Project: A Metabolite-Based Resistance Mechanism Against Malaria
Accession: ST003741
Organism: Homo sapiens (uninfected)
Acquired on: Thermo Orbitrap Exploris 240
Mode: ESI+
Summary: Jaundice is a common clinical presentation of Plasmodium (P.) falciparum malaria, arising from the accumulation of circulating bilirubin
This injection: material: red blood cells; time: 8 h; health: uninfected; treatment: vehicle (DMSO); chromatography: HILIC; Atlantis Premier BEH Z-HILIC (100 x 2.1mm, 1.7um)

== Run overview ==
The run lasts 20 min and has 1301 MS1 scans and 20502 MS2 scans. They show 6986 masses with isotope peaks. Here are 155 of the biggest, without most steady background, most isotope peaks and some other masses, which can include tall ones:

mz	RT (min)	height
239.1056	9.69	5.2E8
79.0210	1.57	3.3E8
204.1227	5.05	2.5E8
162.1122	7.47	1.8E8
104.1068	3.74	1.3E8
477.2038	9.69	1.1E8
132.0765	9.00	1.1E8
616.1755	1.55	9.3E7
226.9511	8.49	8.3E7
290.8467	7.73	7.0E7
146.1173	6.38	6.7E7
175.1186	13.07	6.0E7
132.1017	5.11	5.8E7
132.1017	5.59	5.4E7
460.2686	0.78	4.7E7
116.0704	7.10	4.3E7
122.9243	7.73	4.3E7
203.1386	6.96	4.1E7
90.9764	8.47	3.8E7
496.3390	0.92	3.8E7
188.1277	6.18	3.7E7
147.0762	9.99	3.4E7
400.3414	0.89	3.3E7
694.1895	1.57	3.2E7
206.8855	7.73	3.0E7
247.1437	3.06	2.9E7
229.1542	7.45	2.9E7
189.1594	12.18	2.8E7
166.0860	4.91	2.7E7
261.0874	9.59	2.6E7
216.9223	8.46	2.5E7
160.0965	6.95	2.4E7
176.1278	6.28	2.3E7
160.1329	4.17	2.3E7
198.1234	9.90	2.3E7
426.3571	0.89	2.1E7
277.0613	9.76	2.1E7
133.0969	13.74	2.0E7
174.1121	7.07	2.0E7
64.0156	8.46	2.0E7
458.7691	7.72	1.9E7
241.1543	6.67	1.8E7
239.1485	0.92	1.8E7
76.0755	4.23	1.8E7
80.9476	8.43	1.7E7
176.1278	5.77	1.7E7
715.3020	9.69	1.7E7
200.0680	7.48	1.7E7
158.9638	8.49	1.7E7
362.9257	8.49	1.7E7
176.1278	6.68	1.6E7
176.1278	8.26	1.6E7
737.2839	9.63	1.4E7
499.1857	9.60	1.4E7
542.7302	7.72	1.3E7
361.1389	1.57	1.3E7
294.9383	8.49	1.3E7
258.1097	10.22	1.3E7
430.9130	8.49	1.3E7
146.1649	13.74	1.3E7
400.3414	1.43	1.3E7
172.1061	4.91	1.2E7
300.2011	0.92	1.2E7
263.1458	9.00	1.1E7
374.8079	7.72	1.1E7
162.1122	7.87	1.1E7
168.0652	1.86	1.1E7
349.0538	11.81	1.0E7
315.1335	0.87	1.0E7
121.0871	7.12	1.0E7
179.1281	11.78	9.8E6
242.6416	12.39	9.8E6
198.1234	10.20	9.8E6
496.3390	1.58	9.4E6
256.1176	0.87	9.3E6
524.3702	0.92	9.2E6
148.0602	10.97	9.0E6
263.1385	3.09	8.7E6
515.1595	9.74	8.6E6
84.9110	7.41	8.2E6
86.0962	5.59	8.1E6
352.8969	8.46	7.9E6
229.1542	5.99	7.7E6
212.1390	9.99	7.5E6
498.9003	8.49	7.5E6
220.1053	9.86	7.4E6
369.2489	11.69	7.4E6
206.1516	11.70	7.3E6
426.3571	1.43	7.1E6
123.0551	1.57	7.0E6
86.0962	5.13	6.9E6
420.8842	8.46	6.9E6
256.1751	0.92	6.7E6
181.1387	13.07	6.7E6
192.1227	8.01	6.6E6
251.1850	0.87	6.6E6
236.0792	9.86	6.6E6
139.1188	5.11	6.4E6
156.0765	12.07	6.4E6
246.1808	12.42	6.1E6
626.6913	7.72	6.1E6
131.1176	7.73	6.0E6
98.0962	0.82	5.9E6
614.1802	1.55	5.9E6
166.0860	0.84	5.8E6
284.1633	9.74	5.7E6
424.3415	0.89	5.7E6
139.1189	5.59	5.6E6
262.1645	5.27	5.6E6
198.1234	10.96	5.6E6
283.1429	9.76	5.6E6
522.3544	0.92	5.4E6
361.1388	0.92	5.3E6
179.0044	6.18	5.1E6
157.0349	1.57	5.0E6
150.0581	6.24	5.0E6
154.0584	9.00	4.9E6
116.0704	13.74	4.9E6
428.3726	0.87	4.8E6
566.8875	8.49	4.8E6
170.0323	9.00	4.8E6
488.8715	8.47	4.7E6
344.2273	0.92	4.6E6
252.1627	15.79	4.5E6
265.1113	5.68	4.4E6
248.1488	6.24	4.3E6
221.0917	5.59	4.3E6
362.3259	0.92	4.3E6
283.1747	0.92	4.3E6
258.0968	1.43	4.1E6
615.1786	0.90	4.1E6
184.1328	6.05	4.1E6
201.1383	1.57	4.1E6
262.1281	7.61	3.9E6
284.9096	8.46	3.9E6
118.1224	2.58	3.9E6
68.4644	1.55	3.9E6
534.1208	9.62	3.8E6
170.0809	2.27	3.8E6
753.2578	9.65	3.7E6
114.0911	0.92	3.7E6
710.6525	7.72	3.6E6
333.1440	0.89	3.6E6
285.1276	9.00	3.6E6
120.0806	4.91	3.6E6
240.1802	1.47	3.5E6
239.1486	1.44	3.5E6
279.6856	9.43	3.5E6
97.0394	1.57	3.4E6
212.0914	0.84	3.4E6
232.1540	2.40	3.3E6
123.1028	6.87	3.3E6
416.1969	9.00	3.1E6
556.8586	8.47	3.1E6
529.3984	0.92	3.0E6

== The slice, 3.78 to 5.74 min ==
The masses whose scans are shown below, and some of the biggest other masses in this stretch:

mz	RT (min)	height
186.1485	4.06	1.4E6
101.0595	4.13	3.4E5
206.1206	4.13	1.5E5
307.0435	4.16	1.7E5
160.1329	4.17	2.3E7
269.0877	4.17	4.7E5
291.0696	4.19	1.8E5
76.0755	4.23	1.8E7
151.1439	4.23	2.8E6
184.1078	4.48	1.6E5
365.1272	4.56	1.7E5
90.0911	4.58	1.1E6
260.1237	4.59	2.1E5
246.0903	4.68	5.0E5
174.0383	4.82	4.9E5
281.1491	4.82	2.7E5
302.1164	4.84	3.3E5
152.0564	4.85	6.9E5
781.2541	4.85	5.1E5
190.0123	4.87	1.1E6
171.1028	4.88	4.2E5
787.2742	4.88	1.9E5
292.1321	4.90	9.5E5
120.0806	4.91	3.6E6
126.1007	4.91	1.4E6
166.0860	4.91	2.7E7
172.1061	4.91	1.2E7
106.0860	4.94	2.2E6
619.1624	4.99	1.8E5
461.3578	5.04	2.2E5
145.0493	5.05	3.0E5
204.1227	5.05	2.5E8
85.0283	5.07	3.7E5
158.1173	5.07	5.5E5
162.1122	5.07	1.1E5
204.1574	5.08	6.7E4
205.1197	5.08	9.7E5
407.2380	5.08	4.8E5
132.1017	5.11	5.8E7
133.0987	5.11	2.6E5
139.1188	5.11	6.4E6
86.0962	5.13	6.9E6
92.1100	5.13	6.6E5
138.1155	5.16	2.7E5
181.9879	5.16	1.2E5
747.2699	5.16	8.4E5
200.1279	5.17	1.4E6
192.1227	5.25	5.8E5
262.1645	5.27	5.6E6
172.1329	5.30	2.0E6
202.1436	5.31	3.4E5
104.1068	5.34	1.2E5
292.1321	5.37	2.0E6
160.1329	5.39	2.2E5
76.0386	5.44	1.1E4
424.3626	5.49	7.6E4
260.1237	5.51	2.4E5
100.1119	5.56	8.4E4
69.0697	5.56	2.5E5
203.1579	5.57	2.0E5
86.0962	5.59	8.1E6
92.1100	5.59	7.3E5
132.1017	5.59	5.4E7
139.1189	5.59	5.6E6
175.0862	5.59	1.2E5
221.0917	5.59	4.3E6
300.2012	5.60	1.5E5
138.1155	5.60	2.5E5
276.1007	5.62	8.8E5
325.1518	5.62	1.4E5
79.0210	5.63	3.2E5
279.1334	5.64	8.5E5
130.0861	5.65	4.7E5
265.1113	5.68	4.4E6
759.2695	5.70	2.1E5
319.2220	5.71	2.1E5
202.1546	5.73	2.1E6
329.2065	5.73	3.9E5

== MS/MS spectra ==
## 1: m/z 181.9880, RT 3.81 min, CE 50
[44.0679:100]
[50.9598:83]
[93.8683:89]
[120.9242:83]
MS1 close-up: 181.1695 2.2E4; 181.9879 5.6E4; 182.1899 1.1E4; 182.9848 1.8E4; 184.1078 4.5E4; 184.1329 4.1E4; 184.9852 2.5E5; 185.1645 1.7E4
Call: Likely inorganic or metal-containing ion. (p = 0.65)

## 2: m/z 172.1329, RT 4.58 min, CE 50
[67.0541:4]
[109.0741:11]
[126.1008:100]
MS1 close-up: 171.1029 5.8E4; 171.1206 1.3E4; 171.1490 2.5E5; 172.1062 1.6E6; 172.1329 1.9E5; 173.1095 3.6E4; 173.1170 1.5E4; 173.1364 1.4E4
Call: Composition C9H18NO2+; not identified further. This scan alone may not settle the call. Much of the strong signal is not assigned to this ion. The spectrum may be mixed.

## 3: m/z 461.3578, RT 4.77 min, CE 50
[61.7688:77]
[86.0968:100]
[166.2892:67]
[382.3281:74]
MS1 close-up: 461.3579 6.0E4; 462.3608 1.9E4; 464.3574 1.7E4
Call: Tentative composition C24H49N2O6+. This scan alone may not settle the call.

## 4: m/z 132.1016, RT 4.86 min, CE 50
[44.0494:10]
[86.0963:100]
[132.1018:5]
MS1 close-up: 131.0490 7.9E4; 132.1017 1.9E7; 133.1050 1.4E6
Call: Likely Leucine, CC(C)CC(N)C(=O)O or a close isomer (C6H13NO2, [M+H]+). (p = 0.78). Class: Carboxylic acids and derivatives.
Chance of each structure for C6H13NO2 [M+H]+: Leucine, CC(C)CC(N)C(=O)O 41%; something else 59%
Peak formulas, by exact mass: 132.1018 C6H14NO2+ (precursor); 86.0963 C5H12N+; 44.0494 C2H6N+

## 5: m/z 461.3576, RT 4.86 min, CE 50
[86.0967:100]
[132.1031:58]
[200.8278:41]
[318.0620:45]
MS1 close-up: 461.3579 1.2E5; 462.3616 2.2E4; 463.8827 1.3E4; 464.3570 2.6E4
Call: Tentative composition C24H49N2O6+.

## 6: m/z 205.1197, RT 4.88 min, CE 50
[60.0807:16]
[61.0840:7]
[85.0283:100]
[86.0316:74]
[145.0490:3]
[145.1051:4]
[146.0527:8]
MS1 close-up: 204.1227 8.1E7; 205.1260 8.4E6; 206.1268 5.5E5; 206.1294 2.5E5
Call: Unknown. The spectrum may be mixed.

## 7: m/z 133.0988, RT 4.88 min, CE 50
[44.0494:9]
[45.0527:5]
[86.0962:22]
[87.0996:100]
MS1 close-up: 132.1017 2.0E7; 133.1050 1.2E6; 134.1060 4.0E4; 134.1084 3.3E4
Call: Unknown. The spectrum may be mixed.

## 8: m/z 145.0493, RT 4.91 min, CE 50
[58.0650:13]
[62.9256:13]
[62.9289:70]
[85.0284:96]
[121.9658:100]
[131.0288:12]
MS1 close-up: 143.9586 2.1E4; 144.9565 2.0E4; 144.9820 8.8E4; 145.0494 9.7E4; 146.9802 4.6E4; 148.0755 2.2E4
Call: Composition C6H9O4+; not identified further. Much of the strong signal is not assigned to this ion. The spectrum may be mixed.

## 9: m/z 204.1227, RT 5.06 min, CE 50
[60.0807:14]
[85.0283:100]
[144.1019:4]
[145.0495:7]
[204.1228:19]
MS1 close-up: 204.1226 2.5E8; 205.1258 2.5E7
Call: Composition C9H18NO4+; not identified further. (p = 1.00). Class: Carboxylic acids and derivatives.
Peak formulas, by exact mass: 204.1228 C9H18NO4+ (precursor); 145.0495 C6H9O4+; 85.0283 C4H5O2+; 60.0807 C3H10N+

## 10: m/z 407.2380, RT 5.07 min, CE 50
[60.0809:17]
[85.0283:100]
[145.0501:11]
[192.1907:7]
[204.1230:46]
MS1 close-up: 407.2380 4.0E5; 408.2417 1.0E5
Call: Composition C18H35N2O8+; not identified further. (p = 1.00).
Peak formulas, by exact mass: 204.1230 C9H18NO4+; 145.0501 C6H9O4+; 85.0283 C4H5O2+; 60.0809 C3H10N+

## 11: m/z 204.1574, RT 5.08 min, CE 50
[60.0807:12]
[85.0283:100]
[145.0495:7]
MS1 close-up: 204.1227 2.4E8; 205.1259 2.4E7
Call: Not annotated. The spectrum may be mixed.

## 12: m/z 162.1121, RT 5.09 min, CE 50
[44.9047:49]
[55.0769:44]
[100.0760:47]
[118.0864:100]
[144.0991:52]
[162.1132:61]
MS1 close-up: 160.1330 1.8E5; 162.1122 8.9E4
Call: Composition C7H16NO3+; not identified further. (p = 0.99).
Peak formulas, by exact mass: 162.1132 C7H16NO3+ (precursor); 118.0864 C5H12NO2+; 100.0760 C5H10NO+

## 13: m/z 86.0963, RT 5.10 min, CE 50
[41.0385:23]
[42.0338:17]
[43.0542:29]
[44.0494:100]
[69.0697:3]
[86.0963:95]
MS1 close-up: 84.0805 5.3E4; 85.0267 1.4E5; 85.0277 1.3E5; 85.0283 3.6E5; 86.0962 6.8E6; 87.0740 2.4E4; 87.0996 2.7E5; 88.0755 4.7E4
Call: This mass peaks at the same time as that of scan 4, whose fragments include this mass, so it may be a piece broken off in the ion source. From this scan alone: Composition C5H12N+; not identified further. Possibly formed in the source. (p = 1.00).
Peak formulas, by exact mass: 86.0963 C5H12N+ (precursor); 44.0494 C2H6N+; 43.0542 C3H7+; 42.0338 C2H4N+; 41.0385 C3H5+

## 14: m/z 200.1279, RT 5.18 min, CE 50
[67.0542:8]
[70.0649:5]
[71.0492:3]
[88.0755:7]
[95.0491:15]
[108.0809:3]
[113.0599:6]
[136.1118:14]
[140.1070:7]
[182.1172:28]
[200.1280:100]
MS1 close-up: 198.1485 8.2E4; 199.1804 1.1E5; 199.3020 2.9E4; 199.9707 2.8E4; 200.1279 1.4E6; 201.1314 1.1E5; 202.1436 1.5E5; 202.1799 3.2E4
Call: C10H18NO3+; most likely C10H17NO3 as [M+H]+. No structure assigned. (p = 0.98).
Peak formulas, by exact mass: 200.1280 C10H18NO3+ (precursor); 182.1172 C10H16NO2+; 140.1070 C8H14NO+; 136.1118 C9H14N+; 113.0599 C6H9O2+; 108.0809 C7H10N+; 95.0491 C6H7O+; 88.0755 C4H10NO+; 71.0492 C4H7O+; 70.0649 C4H8N+; 67.0542 C5H7+

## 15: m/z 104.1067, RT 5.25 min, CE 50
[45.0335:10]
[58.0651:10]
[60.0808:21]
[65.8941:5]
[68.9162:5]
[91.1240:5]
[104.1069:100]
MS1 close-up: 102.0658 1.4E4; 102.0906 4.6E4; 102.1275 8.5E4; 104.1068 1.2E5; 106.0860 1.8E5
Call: [M]+ of C5H14NO: Choline, C[N+](C)(C)CCO. (p = 0.91).
Chance of each structure for C5H14NO [M]+: Choline, C[N+](C)(C)CCO 91%; something else 9%
Peak formulas, by exact mass: 104.1069 C5H14NO+ (precursor); 60.0808 C3H10N+ protonated trimethylamine; 58.0651 C3H8N+ dimethyliminium; 45.0335 C2H5O+

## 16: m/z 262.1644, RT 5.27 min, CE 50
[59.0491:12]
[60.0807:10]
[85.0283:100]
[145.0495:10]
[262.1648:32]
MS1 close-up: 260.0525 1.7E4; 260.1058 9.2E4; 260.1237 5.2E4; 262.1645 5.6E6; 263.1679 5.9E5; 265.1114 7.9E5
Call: Fragments are those of a acylcarnitine. Mass fits CAR 5:0;O, C12H23NO5, as [M+H]+.
Peak formulas, by exact mass: 262.1648 C12H24NO5+ (precursor); 145.0495 C6H9O4+; 85.0283 C4H5O2+; 60.0807 C3H10N+; 59.0491 C3H7O+

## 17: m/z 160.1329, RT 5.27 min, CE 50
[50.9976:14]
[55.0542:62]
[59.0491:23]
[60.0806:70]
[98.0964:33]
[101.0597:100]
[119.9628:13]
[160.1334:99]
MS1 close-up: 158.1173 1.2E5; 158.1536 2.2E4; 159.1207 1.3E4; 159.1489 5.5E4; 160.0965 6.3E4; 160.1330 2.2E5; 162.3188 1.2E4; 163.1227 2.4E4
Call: Composition C8H18NO2+; not identified further. (p = 1.00).
Peak formulas, by exact mass: 160.1334 C8H18NO2+ (precursor); 101.0597 C5H9O2+; 98.0964 C6H12N+; 60.0806 C3H10N+; 59.0491 C3H7O+; 55.0542 C4H7+

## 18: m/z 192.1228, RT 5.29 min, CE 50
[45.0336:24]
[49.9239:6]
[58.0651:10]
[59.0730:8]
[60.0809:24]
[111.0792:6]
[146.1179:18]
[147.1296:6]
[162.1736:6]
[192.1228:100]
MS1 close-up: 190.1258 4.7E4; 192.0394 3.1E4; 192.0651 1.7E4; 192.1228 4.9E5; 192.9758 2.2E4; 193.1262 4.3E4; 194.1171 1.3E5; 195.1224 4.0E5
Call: Composition C8H18NO4+; not identified further. (p = 1.00).
Peak formulas, by exact mass: 192.1228 C8H18NO4+ (precursor); 146.1179 C7H16NO2+; 60.0809 C3H10N+; 58.0651 C3H8N+; 45.0336 C2H5O+

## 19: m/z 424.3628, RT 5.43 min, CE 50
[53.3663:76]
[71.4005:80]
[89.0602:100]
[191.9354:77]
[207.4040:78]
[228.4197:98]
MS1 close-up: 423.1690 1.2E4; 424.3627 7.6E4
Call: Tentative composition C22H50NO6+. This scan alone may not settle the call. Much of the strong signal is not assigned to this ion.

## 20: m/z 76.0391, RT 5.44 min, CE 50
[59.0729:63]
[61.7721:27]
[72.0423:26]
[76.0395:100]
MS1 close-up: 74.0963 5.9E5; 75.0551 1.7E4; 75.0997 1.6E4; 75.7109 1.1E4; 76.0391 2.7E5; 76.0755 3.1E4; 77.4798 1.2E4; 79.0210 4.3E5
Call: Composition C2H6NO2+; not identified further. This scan alone may not settle the call.

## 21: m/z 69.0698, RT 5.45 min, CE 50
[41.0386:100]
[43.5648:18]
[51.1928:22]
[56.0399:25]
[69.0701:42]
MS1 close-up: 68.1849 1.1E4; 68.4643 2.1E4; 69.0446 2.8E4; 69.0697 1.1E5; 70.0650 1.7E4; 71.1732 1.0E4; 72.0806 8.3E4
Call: Tentative composition C5H9+. Possibly formed in the source. (p = 0.80).
Peak formulas, by exact mass: 69.0701 C5H9+ (precursor); 41.0386 C3H5+

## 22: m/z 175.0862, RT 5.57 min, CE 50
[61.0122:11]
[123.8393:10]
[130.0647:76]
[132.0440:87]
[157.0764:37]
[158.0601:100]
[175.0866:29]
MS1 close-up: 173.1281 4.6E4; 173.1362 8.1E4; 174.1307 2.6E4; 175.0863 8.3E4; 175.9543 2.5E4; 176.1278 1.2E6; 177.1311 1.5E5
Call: Composition C10H11N2O+; not identified further. Possibly formed in the source. (p = 0.99).
Peak formulas, by exact mass: 175.0866 C10H11N2O+ (precursor); 158.0601 C10H8NO+; 157.0764 C10H9N2+; 132.0440 C8H6NO+; 130.0647 C9H8N+

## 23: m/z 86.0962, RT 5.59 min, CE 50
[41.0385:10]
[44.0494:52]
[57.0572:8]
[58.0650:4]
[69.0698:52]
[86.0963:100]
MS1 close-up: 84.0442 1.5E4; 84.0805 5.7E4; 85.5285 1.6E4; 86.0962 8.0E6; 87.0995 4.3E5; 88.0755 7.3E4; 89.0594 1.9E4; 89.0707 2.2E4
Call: Composition C5H12N+; not identified further. Possibly formed in the source. (p = 1.00).
Peak formulas, by exact mass: 86.0963 C5H12N+ (precursor); 69.0698 C5H9+; 58.0650 C3H8N+; 44.0494 C2H6N+; 41.0385 C3H5+

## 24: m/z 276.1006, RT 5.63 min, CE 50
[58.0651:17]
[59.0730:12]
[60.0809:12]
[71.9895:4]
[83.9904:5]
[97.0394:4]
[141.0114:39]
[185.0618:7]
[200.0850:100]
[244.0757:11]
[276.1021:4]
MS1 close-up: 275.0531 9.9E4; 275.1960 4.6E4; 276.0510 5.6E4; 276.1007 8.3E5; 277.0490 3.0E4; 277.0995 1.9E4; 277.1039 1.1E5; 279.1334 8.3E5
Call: Best formula C10H17N3O4S as [M+H]+; not identified further.
Peak formulas, by exact mass: 276.1021 C10H18N3O4S+ (precursor); 244.0757 C9H14N3O3S+; 200.0850 C8H14N3OS+; 141.0114 C5H5N2OS+; 83.9904 C3H2NS+; 60.0809 C3H10N+; 58.0651 C3H8N+

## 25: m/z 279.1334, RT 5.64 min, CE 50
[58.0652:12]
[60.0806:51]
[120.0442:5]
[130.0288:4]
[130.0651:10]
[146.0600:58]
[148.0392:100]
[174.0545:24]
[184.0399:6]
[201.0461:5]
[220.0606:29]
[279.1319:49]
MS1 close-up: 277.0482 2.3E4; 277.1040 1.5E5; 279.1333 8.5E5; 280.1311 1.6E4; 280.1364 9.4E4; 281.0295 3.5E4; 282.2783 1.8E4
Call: Tentative composition C14H19N2O4+. (p = 0.83).
Peak formulas, by exact mass: 279.1319 C14H19N2O4+ (precursor); 220.0606 C11H10NO4+; 184.0399 C11H6NO2+; 174.0545 C10H8NO2+; 148.0392 C8H6NO2+; 146.0600 C9H8NO+; 130.0651 C9H8N+; 120.0442 C7H6NO+; 60.0806 C3H10N+; 58.0652 C3H8N+

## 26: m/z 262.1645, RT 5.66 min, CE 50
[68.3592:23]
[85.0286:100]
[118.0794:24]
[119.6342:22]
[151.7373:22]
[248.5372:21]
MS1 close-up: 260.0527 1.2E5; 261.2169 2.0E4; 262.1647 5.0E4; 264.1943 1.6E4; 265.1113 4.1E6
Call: Tentative composition C12H24NO5+. This scan alone may not settle the call. Much of the strong signal is not assigned to this ion.

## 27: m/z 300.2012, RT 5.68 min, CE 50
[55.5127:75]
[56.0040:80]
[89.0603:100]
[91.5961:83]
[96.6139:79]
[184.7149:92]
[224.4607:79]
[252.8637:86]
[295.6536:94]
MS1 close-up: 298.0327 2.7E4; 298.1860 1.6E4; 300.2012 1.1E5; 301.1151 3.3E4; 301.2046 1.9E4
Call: Composition C12H30NO7+; not identified further. This scan alone may not settle the call. Much of the strong signal is not assigned to this ion.

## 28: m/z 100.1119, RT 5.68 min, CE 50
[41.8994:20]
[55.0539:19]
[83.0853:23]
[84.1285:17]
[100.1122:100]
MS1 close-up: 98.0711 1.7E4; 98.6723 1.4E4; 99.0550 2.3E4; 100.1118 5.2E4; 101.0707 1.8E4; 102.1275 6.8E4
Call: Composition C6H14N+; not identified further. (p = 1.00).
Peak formulas, by exact mass: 100.1122 C6H14N+ (precursor); 83.0853 C6H11+; 55.0539 C4H7+

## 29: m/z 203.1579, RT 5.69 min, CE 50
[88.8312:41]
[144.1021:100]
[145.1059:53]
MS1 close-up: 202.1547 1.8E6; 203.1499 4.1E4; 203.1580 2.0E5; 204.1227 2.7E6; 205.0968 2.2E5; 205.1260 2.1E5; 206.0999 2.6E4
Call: Composition C9H20N3O2+; not identified further. The selected precursor is its M+1 isotope peak. (p = 0.96)

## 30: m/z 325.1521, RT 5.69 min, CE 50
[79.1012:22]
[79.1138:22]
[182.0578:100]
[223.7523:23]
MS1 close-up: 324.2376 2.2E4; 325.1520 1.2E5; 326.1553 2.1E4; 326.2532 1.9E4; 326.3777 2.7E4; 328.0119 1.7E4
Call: Tentative composition C14H26KN2O4+. Another ion of the same compound would help confirm this. (p = 0.70).
Peak formulas, by exact mass: 182.0578 C7H13KNO2+

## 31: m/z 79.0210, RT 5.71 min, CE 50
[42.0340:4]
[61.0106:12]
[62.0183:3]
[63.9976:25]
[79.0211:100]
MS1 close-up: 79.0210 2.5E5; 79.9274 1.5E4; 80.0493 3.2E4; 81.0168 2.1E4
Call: Likely Dimethyl sulfoxide, C[S+](C)[O-] (C2H6OS, [M+H]+). (p = 0.90).
Chance of each structure for C2H6OS [M+H]+: Dimethyl sulfoxide, C[S+](C)[O-] 90%; something else 10%
Peak formulas, by exact mass: 79.0211 C2H7OS+ (precursor); 61.0106 C2H5S+

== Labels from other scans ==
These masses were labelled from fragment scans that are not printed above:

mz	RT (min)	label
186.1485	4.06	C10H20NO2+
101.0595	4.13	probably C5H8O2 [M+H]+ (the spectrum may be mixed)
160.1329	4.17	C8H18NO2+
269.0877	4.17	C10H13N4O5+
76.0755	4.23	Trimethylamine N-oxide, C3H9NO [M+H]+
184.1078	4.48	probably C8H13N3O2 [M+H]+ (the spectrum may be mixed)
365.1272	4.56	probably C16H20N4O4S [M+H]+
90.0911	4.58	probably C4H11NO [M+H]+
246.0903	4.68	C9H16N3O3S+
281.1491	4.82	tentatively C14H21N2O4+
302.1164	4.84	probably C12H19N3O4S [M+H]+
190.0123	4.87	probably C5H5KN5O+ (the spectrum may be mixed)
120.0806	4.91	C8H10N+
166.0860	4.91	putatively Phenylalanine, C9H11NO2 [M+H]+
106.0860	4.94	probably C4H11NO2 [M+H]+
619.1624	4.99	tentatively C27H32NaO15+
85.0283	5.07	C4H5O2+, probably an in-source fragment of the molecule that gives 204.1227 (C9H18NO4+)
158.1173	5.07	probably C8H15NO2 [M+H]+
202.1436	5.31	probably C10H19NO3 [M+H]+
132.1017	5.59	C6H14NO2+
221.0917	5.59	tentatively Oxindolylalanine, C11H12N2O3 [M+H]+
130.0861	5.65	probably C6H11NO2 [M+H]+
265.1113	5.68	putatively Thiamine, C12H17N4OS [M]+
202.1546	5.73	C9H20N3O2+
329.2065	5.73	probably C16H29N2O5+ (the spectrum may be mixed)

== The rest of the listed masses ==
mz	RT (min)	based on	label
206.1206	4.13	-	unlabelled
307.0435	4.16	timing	probably [M+K]+ of the molecule that gives 269.0877 (C10H12N4O5)
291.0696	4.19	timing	probably [M+Na]+ of the molecule that gives 269.0877 (C10H12N4O5)
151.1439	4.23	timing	probably [2M+H]+ of the molecule that gives 76.0755 (Trimethylamine N-oxide)
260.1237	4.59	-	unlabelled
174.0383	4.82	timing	probably [M+Na]+ of the molecule that gives 190.0123 (C5H5N5O)
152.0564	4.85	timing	probably [M+H]+ of the molecule that gives 190.0123 (C5H5N5O)
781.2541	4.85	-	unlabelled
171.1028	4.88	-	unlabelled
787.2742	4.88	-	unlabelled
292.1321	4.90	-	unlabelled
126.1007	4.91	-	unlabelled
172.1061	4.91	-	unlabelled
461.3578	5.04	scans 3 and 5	tentatively C24H49N2O6+
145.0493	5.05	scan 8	probably C6H9O4+ (the spectrum may be mixed)
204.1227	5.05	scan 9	C9H18NO4+
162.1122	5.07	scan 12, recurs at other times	C7H16NO3+ (perhaps background, or a peak's tail)
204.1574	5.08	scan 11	unlabelled
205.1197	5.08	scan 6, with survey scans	probably an isotope peak of 204.1227
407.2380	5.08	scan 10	C18H35N2O8+
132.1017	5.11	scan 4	likely Leucine or an isomer, C6H13NO2 [M+H]+
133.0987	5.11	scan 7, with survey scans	probably an isotope peak of 132.1017
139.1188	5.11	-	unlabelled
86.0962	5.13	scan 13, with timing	C5H12N+, probably an in-source fragment of the molecule that gives 132.1017 (likely Leucine or an isomer)
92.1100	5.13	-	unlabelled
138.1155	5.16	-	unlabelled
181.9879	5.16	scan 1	probably an inorganic or metal-containing ion
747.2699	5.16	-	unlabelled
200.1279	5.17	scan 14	probably C10H17NO3 [M+H]+
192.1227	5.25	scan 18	C8H18NO4+
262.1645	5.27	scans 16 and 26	CAR 5:0;O, C12H23NO5 [M+H]+
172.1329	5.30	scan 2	probably C9H18NO2+ (the spectrum may be mixed)
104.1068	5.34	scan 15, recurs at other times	Choline, C5H14NO [M]+ (perhaps background, or a peak's tail)
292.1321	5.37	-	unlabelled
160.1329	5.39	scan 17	C8H18NO2+
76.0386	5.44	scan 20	probably C2H6NO2+
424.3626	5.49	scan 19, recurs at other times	tentatively C22H50NO6+ (the spectrum may be mixed) (perhaps background, or a peak's tail)
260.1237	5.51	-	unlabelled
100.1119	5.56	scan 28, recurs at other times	C6H14N+ (perhaps background, or a peak's tail)
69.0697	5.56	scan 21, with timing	C5H9+, probably an in-source fragment of the molecule that gives 86.0962 (C5H12N+)
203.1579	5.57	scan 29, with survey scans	probably an isotope peak of 202.1546
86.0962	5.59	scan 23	C5H12N+
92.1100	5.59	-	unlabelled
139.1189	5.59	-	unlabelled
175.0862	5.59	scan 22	C10H11N2O+
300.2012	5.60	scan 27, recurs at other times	probably C12H30NO7+ (the spectrum may be mixed) (perhaps background, or a peak's tail)
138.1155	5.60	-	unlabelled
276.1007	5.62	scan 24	probably C10H17N3O4S [M+H]+
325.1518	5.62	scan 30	tentatively C14H26KN2O4+
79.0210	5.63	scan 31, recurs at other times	likely Dimethyl sulfoxide, C2H6OS [M+H]+, usually a lab contaminant (perhaps background, or a peak's tail)
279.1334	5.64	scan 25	tentatively C14H19N2O4+
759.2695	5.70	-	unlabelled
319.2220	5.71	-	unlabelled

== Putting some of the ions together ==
- At 4.17 min, 3 masses probably come from one molecule, C10H12N4O5: 269.0877 [M+H]+, 291.0696 [M+Na]+ and 307.0435 [M+K]+.
- At 4.23 min, 2 masses probably come from one molecule, Trimethylamine N-oxide (C3H9NO): 76.0755 [M+H]+ and 151.1439 [2M+H]+.
- At 4.87 min, 3 masses probably come from one molecule, C5H5N5O: 190.0123 [M+K]+, 152.0564 [M+H]+ and 174.0383 [M+Na]+.
- At 5.11 min, 2 masses probably come from one molecule, likely Leucine or an isomer (C6H13NO2): 132.1017 [M+H]+ and 86.0962 fragment.